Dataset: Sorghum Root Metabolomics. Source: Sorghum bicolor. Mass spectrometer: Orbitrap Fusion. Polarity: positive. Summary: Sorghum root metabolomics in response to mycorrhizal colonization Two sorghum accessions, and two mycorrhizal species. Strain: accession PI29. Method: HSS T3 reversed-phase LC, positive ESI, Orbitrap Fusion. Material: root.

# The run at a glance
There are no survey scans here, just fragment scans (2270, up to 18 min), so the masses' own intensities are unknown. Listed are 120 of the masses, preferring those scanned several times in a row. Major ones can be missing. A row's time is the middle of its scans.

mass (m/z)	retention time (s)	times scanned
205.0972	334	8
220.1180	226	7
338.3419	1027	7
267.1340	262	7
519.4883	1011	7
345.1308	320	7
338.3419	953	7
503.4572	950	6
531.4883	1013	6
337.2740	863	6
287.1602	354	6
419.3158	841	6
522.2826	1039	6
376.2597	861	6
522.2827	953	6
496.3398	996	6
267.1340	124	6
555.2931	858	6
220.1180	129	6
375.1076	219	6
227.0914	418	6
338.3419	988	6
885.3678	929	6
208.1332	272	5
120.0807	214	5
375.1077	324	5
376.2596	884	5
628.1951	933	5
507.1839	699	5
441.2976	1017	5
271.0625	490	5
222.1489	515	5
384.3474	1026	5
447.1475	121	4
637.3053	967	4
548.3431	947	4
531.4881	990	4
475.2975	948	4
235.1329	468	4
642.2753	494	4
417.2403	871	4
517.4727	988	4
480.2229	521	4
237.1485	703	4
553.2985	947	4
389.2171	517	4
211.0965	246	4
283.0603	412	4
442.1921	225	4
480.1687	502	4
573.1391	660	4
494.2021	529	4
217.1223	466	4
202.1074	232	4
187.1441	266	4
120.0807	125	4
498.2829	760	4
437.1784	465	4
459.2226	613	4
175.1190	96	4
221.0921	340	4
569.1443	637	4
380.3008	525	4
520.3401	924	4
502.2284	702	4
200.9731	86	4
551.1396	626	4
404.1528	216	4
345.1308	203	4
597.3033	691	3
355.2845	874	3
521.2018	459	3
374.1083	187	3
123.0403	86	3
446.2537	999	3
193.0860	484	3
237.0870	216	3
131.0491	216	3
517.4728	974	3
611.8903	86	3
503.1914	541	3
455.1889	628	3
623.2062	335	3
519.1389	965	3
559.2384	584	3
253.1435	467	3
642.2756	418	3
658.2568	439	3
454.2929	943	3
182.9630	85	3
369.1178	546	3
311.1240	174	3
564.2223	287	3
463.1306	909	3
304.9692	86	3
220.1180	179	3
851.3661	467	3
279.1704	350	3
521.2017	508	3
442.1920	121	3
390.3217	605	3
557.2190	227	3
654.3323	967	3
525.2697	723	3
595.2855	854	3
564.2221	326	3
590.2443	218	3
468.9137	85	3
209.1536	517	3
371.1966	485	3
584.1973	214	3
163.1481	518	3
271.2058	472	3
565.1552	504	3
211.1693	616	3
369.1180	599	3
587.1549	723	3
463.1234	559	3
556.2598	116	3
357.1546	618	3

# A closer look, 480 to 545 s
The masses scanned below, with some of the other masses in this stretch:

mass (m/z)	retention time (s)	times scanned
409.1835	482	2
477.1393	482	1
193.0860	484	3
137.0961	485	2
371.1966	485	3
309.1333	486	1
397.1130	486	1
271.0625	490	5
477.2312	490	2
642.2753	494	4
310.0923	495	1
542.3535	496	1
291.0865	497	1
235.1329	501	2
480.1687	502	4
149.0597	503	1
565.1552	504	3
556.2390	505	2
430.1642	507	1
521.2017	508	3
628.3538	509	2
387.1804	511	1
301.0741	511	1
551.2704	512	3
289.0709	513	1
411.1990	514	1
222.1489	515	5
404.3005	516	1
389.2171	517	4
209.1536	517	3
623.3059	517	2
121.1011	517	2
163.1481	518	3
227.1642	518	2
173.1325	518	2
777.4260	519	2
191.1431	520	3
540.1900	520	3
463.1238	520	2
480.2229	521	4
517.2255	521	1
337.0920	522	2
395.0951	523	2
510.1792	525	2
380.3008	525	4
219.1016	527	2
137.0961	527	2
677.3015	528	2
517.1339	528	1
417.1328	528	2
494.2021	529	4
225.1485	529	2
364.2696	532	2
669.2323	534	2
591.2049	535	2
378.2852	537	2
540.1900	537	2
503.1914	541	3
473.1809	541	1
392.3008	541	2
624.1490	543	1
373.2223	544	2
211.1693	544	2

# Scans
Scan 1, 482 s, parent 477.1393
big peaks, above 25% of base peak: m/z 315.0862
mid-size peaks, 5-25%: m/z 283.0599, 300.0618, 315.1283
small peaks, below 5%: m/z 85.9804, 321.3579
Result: Ion formula C23H25O11+; adduct and structure open.
Peak formulas, by exact mass:
  m/z 283.0599 C16H11O5+
  m/z 315.0862 C17H15O6+

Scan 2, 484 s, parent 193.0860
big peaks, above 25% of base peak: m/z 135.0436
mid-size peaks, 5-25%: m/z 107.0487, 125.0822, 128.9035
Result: Ion C11H13O3+, likely [M+H]+ of C11H12O3; structure open.
Peak formulas, by exact mass:
  m/z 107.0487 C7H7O+ loss of C4H6O2
  m/z 135.0436 C8H7O2+ loss of C3H6O
Candidates for C11H12O3 [M+H]+, with the chance of each:
  0.28 Helional, CC(C=O)Cc1ccc2c(c1)OCO2
  0.06 Piperonyl acetone, CC(=O)CCc1ccc2c(c1)OCO2
  0.66 not listed

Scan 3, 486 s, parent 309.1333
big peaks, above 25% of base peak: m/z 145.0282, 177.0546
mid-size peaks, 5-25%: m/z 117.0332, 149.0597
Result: Ion C16H21O6+, likely [M+H]+ of C16H20O6; structure open.
Peak formulas, by exact mass:
  m/z 117.0332 C8H5O+
  m/z 145.0282 C9H5O2+
  m/z 149.0597 C9H9O2+
  m/z 177.0546 C10H9O3+
Candidates for C16H20O6 [M+H]+, with the chance of each:
  0.09 COc1cc(C=CC(=O)OCCCCCC(=O)O)ccc1O
  0.05 COc1cc(C=CC(=O)OC(CC(C)C)C(=O)O)ccc1O (in silico)
  0.86 not listed

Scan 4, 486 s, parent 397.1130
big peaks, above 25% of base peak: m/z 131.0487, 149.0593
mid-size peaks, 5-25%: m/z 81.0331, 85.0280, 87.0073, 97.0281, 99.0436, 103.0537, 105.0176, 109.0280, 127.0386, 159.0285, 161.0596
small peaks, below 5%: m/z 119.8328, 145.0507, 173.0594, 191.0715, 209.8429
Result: Ion C18H21O10+, likely [M+H]+ of C18H20O10; structure open.
Peak formulas, by exact mass:
  m/z 81.0331 C5H5O+
  m/z 85.0280 C4H5O2+
  m/z 87.0073 C3H3O3+
  m/z 97.0281 C5H5O2+
  m/z 99.0436 C5H7O2+
  m/z 103.0537 C8H7+
  m/z 105.0176 C3H5O4+
  m/z 109.0280 C6H5O2+
  m/z 127.0386 C6H7O3+
  m/z 131.0487 C9H7O+
  m/z 149.0593 C9H9O2+
  m/z 159.0285 C6H7O5+
  m/z 161.0596 C10H9O2+
  m/z 173.0594 C11H9O2+
Candidates for C18H20O10 [M+H]+, with the chance of each:
  0.17 O=C(O)CC(=O)OCC1OC(OC(=O)C=Cc2ccccc2)C(O)C(O)C1O (in silico)
  0.83 not listed

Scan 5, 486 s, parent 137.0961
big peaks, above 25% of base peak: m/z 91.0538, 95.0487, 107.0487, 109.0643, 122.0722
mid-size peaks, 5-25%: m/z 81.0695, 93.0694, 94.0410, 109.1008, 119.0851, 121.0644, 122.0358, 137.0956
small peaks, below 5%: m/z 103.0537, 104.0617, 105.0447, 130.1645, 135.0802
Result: Ion formula C9H13O+; adduct and structure open.
Peak formulas, by exact mass:
  m/z 81.0695 C6H9+ loss of C3H4O
  m/z 91.0538 C7H7+ loss of C2H6O
  m/z 93.0694 C7H9+ loss of C2H4O
  m/z 94.0410 C6H6O+•
  m/z 95.0487 C6H7O+ loss of C3H6
  m/z 103.0537 C8H7+
  m/z 107.0487 C7H7O+ loss of C2H6
  m/z 109.0643 C7H9O+ loss of C2H4
  m/z 109.1008 C8H13+ loss of CO
  m/z 119.0851 C9H11+ loss of H2O
  m/z 121.0644 C8H9O+ loss of CH4
  m/z 122.0722 C8H10O+•
  m/z 137.0956 C9H13O+ (precursor)

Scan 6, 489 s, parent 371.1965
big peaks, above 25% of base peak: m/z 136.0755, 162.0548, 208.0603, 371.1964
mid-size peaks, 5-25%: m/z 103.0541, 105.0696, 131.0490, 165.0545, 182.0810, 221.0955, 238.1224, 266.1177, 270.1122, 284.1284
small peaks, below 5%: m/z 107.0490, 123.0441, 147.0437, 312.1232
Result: Ion formula C21H27N2O4+; adduct and structure open.
Peak formulas, by exact mass:
  m/z 103.0541 C8H7+
  m/z 105.0696 C8H9+
  m/z 107.0490 C7H7O+
  m/z 123.0441 C7H7O2+
  m/z 131.0490 C9H7O+
  m/z 136.0755 C8H10NO+
  m/z 147.0437 C9H7O2+
  m/z 162.0548 C9H8NO2+
  m/z 165.0545 C9H9O3+
  m/z 182.0810 C9H12NO3+
  m/z 208.0603 C10H10NO4+
  m/z 221.0955 C16H13O+
  m/z 238.1224 C16H16NO+
  m/z 266.1177 C17H16NO2+
  m/z 270.1122 C16H16NO3+
  m/z 312.1232 C18H18NO4+ loss of C3H9N
  m/z 371.1964 C21H27N2O4+ (precursor)

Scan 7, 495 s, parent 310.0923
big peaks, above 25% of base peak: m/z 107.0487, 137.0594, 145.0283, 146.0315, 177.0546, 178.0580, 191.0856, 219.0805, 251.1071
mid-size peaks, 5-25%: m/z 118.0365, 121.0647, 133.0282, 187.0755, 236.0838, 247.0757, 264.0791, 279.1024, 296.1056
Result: Fragments with one fitting formula: 137.0594 C8H9O2+, 121.0647 C8H9O+, 107.0487 C7H7O+.

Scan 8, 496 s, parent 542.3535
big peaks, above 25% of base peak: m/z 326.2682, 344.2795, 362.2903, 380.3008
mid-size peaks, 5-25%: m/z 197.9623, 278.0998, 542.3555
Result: Ion C25H52NO11+, likely [M+H]+ of C25H51NO11; structure open.

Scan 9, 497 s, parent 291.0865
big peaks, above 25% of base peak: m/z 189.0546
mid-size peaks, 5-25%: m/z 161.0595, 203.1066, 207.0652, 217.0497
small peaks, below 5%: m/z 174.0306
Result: Ion formula C15H15O6+; adduct and structure open.
Peak formulas, by exact mass:
  m/z 161.0595 C10H9O2+
  m/z 189.0546 C11H9O3+
  m/z 203.1066 C13H15O2+ loss of C2O4
  m/z 207.0652 C11H11O4+ loss of C4H4O2
  m/z 217.0497 C12H9O4+ loss of C3H6O2

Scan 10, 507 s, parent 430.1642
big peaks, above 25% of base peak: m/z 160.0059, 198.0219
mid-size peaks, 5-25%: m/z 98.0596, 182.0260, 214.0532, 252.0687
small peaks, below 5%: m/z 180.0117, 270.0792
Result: Ranked ion formulas (unconfirmed): C18H28N3O7S+ 0.63. If right, neutral C18H27N3O7S, [M+H]+. If C18H28N3O7S+: fragments: 252.0687 C12H14NO3S+, 214.0532 C9H12NO3S+, 198.0219 C8H8NO3S+, 182.0260 C8H8NO2S+, 180.0117 C8H6NO2S+, 160.0059 C5H6NO3S+, 98.0596 C5H8NO+.

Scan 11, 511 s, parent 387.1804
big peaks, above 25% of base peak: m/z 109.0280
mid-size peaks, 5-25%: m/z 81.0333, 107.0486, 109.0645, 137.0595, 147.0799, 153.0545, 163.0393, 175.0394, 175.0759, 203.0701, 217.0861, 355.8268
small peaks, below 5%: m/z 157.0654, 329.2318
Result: Ion C22H27O6+, likely [M+H]+ of C22H26O6; structure open.
Peak formulas, by exact mass:
  m/z 81.0333 C5H5O+
  m/z 107.0486 C7H7O+
  m/z 109.0280 C6H5O2+
  m/z 109.0645 C7H9O+
  m/z 137.0595 C8H9O2+
  m/z 147.0799 C10H11O+
  m/z 153.0545 C8H9O3+
  m/z 157.0654 C11H9O+
  m/z 163.0393 C9H7O3+
  m/z 175.0394 C10H7O3+
  m/z 203.0701 C12H11O3+
  m/z 217.0861 C13H13O3+

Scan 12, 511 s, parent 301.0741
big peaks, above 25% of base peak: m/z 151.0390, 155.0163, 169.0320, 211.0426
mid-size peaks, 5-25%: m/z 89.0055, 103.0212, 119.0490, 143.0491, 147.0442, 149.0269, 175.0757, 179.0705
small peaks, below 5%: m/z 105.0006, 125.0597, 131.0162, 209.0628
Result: Ion C13H17O6S+, likely [M+H]+ of C13H16O6S; structure open.
Peak formulas, by exact mass:
  m/z 89.0055 C3H5OS+
  m/z 103.0212 C4H7OS+
  m/z 119.0490 C8H7O+
  m/z 131.0162 C5H7O2S+
  m/z 143.0491 C10H7O+
  m/z 147.0442 C9H7O2+
  m/z 149.0269 C5H9O3S+
  m/z 151.0390 C8H7O3+
  m/z 155.0163 C7H7O2S+
  m/z 169.0320 C8H9O2S+
  m/z 175.0757 C11H11O2+
  m/z 179.0705 C10H11O3+
  m/z 211.0426 C10H11O3S+ loss of C3H6O3
Candidates for C13H16O6S [M+H]+, with the chance of each:
  0.22 COc1cc(C(=O)CCSCC(O)C(=O)O)ccc1O (in silico)
  0.78 not listed

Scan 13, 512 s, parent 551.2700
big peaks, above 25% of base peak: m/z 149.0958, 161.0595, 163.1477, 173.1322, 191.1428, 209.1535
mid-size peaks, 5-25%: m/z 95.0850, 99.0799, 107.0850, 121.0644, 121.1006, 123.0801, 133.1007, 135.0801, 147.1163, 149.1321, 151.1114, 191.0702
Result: Ion formula C25H43O13+; adduct and structure open.
Peak formulas, by exact mass:
  m/z 95.0850 C7H11+
  m/z 99.0799 C6H11O+
  m/z 107.0850 C8H11+
  m/z 121.0644 C8H9O+
  m/z 121.1006 C9H13+
  m/z 123.0801 C8H11O+
  m/z 133.1007 C10H13+
  m/z 135.0801 C9H11O+
  m/z 147.1163 C11H15+
  m/z 149.0958 C10H13O+
  m/z 149.1321 C11H17+
  m/z 151.1114 C10H15O+
  m/z 161.0595 C10H9O2+
  m/z 163.1477 C12H19+
  m/z 173.1322 C13H17+
  m/z 191.0702 C11H11O3+
  m/z 191.1428 C13H19O+
  m/z 209.1535 C13H21O2+

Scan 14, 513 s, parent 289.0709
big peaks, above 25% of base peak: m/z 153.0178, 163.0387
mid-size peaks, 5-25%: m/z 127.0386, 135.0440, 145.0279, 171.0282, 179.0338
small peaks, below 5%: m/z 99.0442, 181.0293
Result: [M+H]+, C15H12O6, c1c(O)cc(O)c2c1OC(c1ccc(O)c(O)c1)CC2=O, Eriodictyol [level 2] The isomer O=C1c2cc(O)cc(O)c2OCC1c1ccc(O)c(O)c1 fits about as well. Belongs to Flavonoids.
Peak formulas, by exact mass:
  m/z 135.0440 C8H7O2+
  m/z 145.0279 C9H5O2+
  m/z 153.0178 C7H5O4+
  m/z 163.0387 C9H7O3+
  m/z 171.0282 C7H7O5+
  m/z 179.0338 C9H7O4+

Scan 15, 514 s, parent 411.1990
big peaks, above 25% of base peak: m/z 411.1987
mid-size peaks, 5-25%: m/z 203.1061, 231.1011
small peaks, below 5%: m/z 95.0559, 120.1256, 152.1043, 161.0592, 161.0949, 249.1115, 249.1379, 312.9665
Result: Ion C19H32NaO8+, likely [M+Na]+ of C19H32O8; structure open. This ion alone may not settle the call.
Peak formulas, by exact mass:
  m/z 161.0592 C10H9O2+
  m/z 161.0949 C11H13O+
  m/z 203.1061 C13H15O2+
  m/z 411.1987 C19H32NaO8+ (precursor)

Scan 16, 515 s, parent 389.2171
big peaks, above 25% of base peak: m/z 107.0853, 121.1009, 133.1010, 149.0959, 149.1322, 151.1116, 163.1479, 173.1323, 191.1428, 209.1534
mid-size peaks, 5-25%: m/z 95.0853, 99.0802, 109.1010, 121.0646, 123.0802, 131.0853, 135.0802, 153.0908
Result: Elutes with scan 15, and the two masses fit one molecule, C19H32O8, as [M+Na]+ there and [M+H]+ here. So this ion is probably C19H33O8+.
Peak formulas, by exact mass:
  m/z 95.0853 C7H11+
  m/z 99.0802 C6H11O+
  m/z 107.0853 C8H11+
  m/z 109.1010 C8H13+
  m/z 121.0646 C8H9O+
  m/z 121.1009 C9H13+
  m/z 123.0802 C8H11O+
  m/z 131.0853 C10H11+
  m/z 133.1010 C10H13+
  m/z 135.0802 C9H11O+
  m/z 149.0959 C10H13O+
  m/z 149.1322 C11H17+
  m/z 151.1116 C10H15O+
  m/z 153.0908 C9H13O2+
  m/z 163.1479 C12H19+
  m/z 173.1323 C13H17+
  m/z 191.1428 C13H19O+
  m/z 209.1534 C13H21O2+

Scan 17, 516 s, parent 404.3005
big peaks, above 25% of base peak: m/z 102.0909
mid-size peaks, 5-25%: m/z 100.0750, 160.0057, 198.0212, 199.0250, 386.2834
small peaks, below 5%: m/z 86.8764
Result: Fragments with one fitting formula: 102.0909 C5H12NO+, 100.0750 C5H10NO+. Ranked ion formulas (unconfirmed): C21H42NO6+ 0.44.

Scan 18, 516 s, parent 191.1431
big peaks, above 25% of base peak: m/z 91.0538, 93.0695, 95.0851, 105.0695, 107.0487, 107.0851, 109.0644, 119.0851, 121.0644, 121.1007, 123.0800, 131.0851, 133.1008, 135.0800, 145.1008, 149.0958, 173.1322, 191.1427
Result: Ion formula C13H19O+; adduct and structure open.
Peak formulas, by exact mass:
  m/z 91.0538 C7H7+
  m/z 93.0695 C7H9+ loss of C6H10O
  m/z 95.0851 C7H11+ loss of C6H8O
  m/z 105.0695 C8H9+ loss of C5H10O
  m/z 107.0487 C7H7O+ loss of C6H12
  m/z 107.0851 C8H11+ loss of C5H8O
  m/z 109.0644 C7H9O+ loss of C6H10
  m/z 119.0851 C9H11+ loss of C4H8O
  m/z 121.0644 C8H9O+ loss of C5H10
  m/z 121.1007 C9H13+ loss of C4H6O
  m/z 123.0800 C8H11O+ loss of C5H8
  m/z 131.0851 C10H11+ loss of C3H8O
  m/z 133.1008 C10H13+ loss of C3H6O
  m/z 135.0800 C9H11O+ loss of C4H8
  m/z 145.1008 C11H13+ loss of C2H6O
  m/z 149.0958 C10H13O+ loss of C3H6
  m/z 173.1322 C13H17+ loss of H2O
  m/z 191.1427 C13H19O+ (precursor)

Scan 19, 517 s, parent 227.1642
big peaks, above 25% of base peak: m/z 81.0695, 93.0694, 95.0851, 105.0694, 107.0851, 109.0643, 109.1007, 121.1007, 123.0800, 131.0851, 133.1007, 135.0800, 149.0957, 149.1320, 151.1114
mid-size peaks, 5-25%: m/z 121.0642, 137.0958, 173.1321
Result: Ion C13H23O3+, likely [M+H]+ of C13H22O3; structure open.
Peak formulas, by exact mass:
  m/z 81.0695 C6H9+
  m/z 93.0694 C7H9+
  m/z 95.0851 C7H11+
  m/z 105.0694 C8H9+
  m/z 107.0851 C8H11+
  m/z 109.0643 C7H9O+
  m/z 109.1007 C8H13+
  m/z 121.0642 C8H9O+
  m/z 121.1007 C9H13+
  m/z 123.0800 C8H11O+
  m/z 131.0851 C10H11+
  m/z 133.1007 C10H13+
  m/z 137.0958 C9H13O+ loss of C4H10O2
  m/z 149.0957 C10H13O+
  m/z 149.1320 C11H17+ loss of C2H6O3
  m/z 151.1114 C10H15O+ loss of C3H8O2
  m/z 173.1321 C13H17+ loss of 3 H2O

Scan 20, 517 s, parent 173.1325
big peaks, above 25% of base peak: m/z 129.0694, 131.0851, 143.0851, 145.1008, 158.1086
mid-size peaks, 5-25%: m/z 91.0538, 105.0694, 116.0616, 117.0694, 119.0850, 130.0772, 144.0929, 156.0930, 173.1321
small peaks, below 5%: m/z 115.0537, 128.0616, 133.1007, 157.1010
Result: Ion formula C13H17+; adduct and structure open.
Peak formulas, by exact mass:
  m/z 91.0538 C7H7+ loss of C6H10
  m/z 105.0694 C8H9+ loss of C5H8
  m/z 115.0537 C9H7+ loss of C4H10
  m/z 117.0694 C9H9+ loss of C4H8
  m/z 119.0850 C9H11+ loss of C4H6
  m/z 129.0694 C10H9+ loss of C3H8
  m/z 131.0851 C10H11+ loss of C3H6
  m/z 143.0851 C11H11+ loss of C2H6
  m/z 144.0929 C11H12+•
  m/z 145.1008 C11H13+ loss of C2H4
  m/z 158.1086 C12H14+•
  m/z 173.1321 C13H17+ (precursor)

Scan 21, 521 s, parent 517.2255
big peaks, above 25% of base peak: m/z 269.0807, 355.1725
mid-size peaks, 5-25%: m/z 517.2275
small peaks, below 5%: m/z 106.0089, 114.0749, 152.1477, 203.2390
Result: Ion C22H38NaO12+, likely [M+Na]+ of C22H38O12; structure open. This scan alone may not settle the call.
Peak formulas, by exact mass:
  m/z 269.0807 C16H13O4+
  m/z 355.1725 C16H28NaO7+
  m/z 517.2275 C22H38NaO12+ (precursor)

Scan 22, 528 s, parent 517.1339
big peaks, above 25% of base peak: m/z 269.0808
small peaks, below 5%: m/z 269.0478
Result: Ion formula C25H25O12+; adduct and structure open. This scan alone may not settle the call.
Peak formulas, by exact mass:
  m/z 269.0808 C16H13O4+
Candidates for C25H24O12 [M+H]+, with the chance of each:
  0.11 6'-Malonyl Ononin, COc1ccc(-c2coc3cc(OC4OC(COC(=O)CC(=O)O)C(O)C(O)C4O)ccc3c2=O)cc1
  0.10 Cc1ccc(-c2coc3cc(OC4OC(COC(=O)CC(=O)O)C(O)C(O)C4O)cc(O)c3c2=O)cc1
  0.04 4-Malonyl ononin (NMR), COc1ccc(-c2coc3cc(OC4OC(CO)C(OC(=O)CC(=O)O)C(O)C4O)ccc3c2=O)cc1
  0.75 not listed

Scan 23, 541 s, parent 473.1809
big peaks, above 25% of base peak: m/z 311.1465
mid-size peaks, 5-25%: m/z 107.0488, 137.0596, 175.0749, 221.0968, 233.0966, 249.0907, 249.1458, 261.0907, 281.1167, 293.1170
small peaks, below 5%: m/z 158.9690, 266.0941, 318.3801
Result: Ion formula probably C25H29O9+. This scan alone may not settle the call.

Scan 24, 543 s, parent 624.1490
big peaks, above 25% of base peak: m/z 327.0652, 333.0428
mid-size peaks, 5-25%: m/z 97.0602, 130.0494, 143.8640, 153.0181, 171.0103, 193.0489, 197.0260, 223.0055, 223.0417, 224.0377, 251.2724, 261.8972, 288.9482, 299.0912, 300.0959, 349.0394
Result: Ion formula C26H30N3O13S+; adduct and structure open.
Peak formulas, by exact mass:
  m/z 130.0494 C5H8NO3+
  m/z 153.0181 C7H5O4+
  m/z 171.0103 C7H7O3S+
  m/z 193.0489 C10H9O4+
  m/z 197.0260 C9H9O3S+
  m/z 223.0055 C10H7O4S+
  m/z 223.0417 C11H11O3S+
  m/z 224.0377 C10H10NO3S+
  m/z 288.9482 C5H5O12S+
  m/z 299.0912 C17H15O5+
  m/z 349.0394 C12H13O12+

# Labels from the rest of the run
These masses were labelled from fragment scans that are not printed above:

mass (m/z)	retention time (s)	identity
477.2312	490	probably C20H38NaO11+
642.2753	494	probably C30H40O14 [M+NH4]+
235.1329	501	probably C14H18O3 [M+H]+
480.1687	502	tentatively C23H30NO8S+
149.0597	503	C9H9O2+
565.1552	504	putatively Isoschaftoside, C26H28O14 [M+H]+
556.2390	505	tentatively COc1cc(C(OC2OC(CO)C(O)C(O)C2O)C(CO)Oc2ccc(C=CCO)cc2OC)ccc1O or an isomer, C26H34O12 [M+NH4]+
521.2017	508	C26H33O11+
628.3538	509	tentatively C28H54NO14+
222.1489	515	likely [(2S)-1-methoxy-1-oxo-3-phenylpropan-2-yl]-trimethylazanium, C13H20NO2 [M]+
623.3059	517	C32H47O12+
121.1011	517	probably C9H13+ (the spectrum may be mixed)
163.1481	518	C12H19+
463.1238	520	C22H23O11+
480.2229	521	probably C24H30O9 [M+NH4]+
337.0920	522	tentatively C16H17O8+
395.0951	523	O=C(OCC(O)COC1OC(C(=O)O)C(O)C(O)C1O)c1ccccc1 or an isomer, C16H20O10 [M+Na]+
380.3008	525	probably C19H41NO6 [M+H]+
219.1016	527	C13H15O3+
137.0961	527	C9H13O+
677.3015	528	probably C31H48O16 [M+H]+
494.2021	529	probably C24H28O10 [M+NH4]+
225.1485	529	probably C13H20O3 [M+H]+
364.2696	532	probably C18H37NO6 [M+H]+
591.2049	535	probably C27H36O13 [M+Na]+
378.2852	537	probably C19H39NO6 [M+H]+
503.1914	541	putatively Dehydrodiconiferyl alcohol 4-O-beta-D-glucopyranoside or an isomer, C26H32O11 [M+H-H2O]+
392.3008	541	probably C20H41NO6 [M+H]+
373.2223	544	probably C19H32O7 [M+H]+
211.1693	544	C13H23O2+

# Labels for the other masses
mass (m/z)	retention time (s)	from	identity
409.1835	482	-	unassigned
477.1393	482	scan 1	C23H25O11+
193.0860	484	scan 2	probably C11H12O3 [M+H]+
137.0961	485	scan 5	C9H13O+
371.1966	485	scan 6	C21H27N2O4+
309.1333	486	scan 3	probably C16H20O6 [M+H]+
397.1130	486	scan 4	probably C18H20O10 [M+H]+
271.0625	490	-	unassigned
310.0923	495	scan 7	unassigned
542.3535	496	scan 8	probably C25H51NO11 [M+H]+
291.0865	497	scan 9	C15H15O6+
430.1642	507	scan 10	unassigned
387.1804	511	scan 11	probably C22H26O6 [M+H]+
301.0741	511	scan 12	probably C13H16O6S [M+H]+
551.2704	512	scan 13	C25H43O13+
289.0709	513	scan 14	putatively Eriodictyol or an isomer, C15H12O6 [M+H]+
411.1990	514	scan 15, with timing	probably [M+Na]+ of the molecule that gives 389.2171 (C19H32O8)
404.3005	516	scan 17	unassigned
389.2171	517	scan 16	probably C19H32O8 [M+H]+
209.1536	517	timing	probably [M+H-H2O]+ of the molecule that gives 227.1642 (C13H22O3)
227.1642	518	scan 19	probably C13H22O3 [M+H]+
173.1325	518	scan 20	C13H17+
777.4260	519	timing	probably [2M+H]+ of the molecule that gives 389.2171 (C19H32O8)
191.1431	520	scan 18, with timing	probably [M+H-2H2O]+ of the molecule that gives 227.1642 (C13H22O3)
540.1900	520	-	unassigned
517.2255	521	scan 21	probably C22H38O12 [M+Na]+
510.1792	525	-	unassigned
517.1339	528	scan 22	probably C25H25O12+
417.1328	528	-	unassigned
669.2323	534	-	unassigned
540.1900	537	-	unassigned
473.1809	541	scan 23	tentatively C25H29O9+
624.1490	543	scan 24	C26H30N3O13S+

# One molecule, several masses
- At 517 s, 3 masses probably come from one molecule, C19H32O8: 389.2171 [M+H]+, 411.1990 [M+Na]+ and 777.4260 [2M+H]+.
- At 518 s, 3 masses probably come from one molecule, C13H22O3: 227.1642 [M+H]+, 209.1536 [M+H-H2O]+ and 191.1431 [M+H-2H2O]+.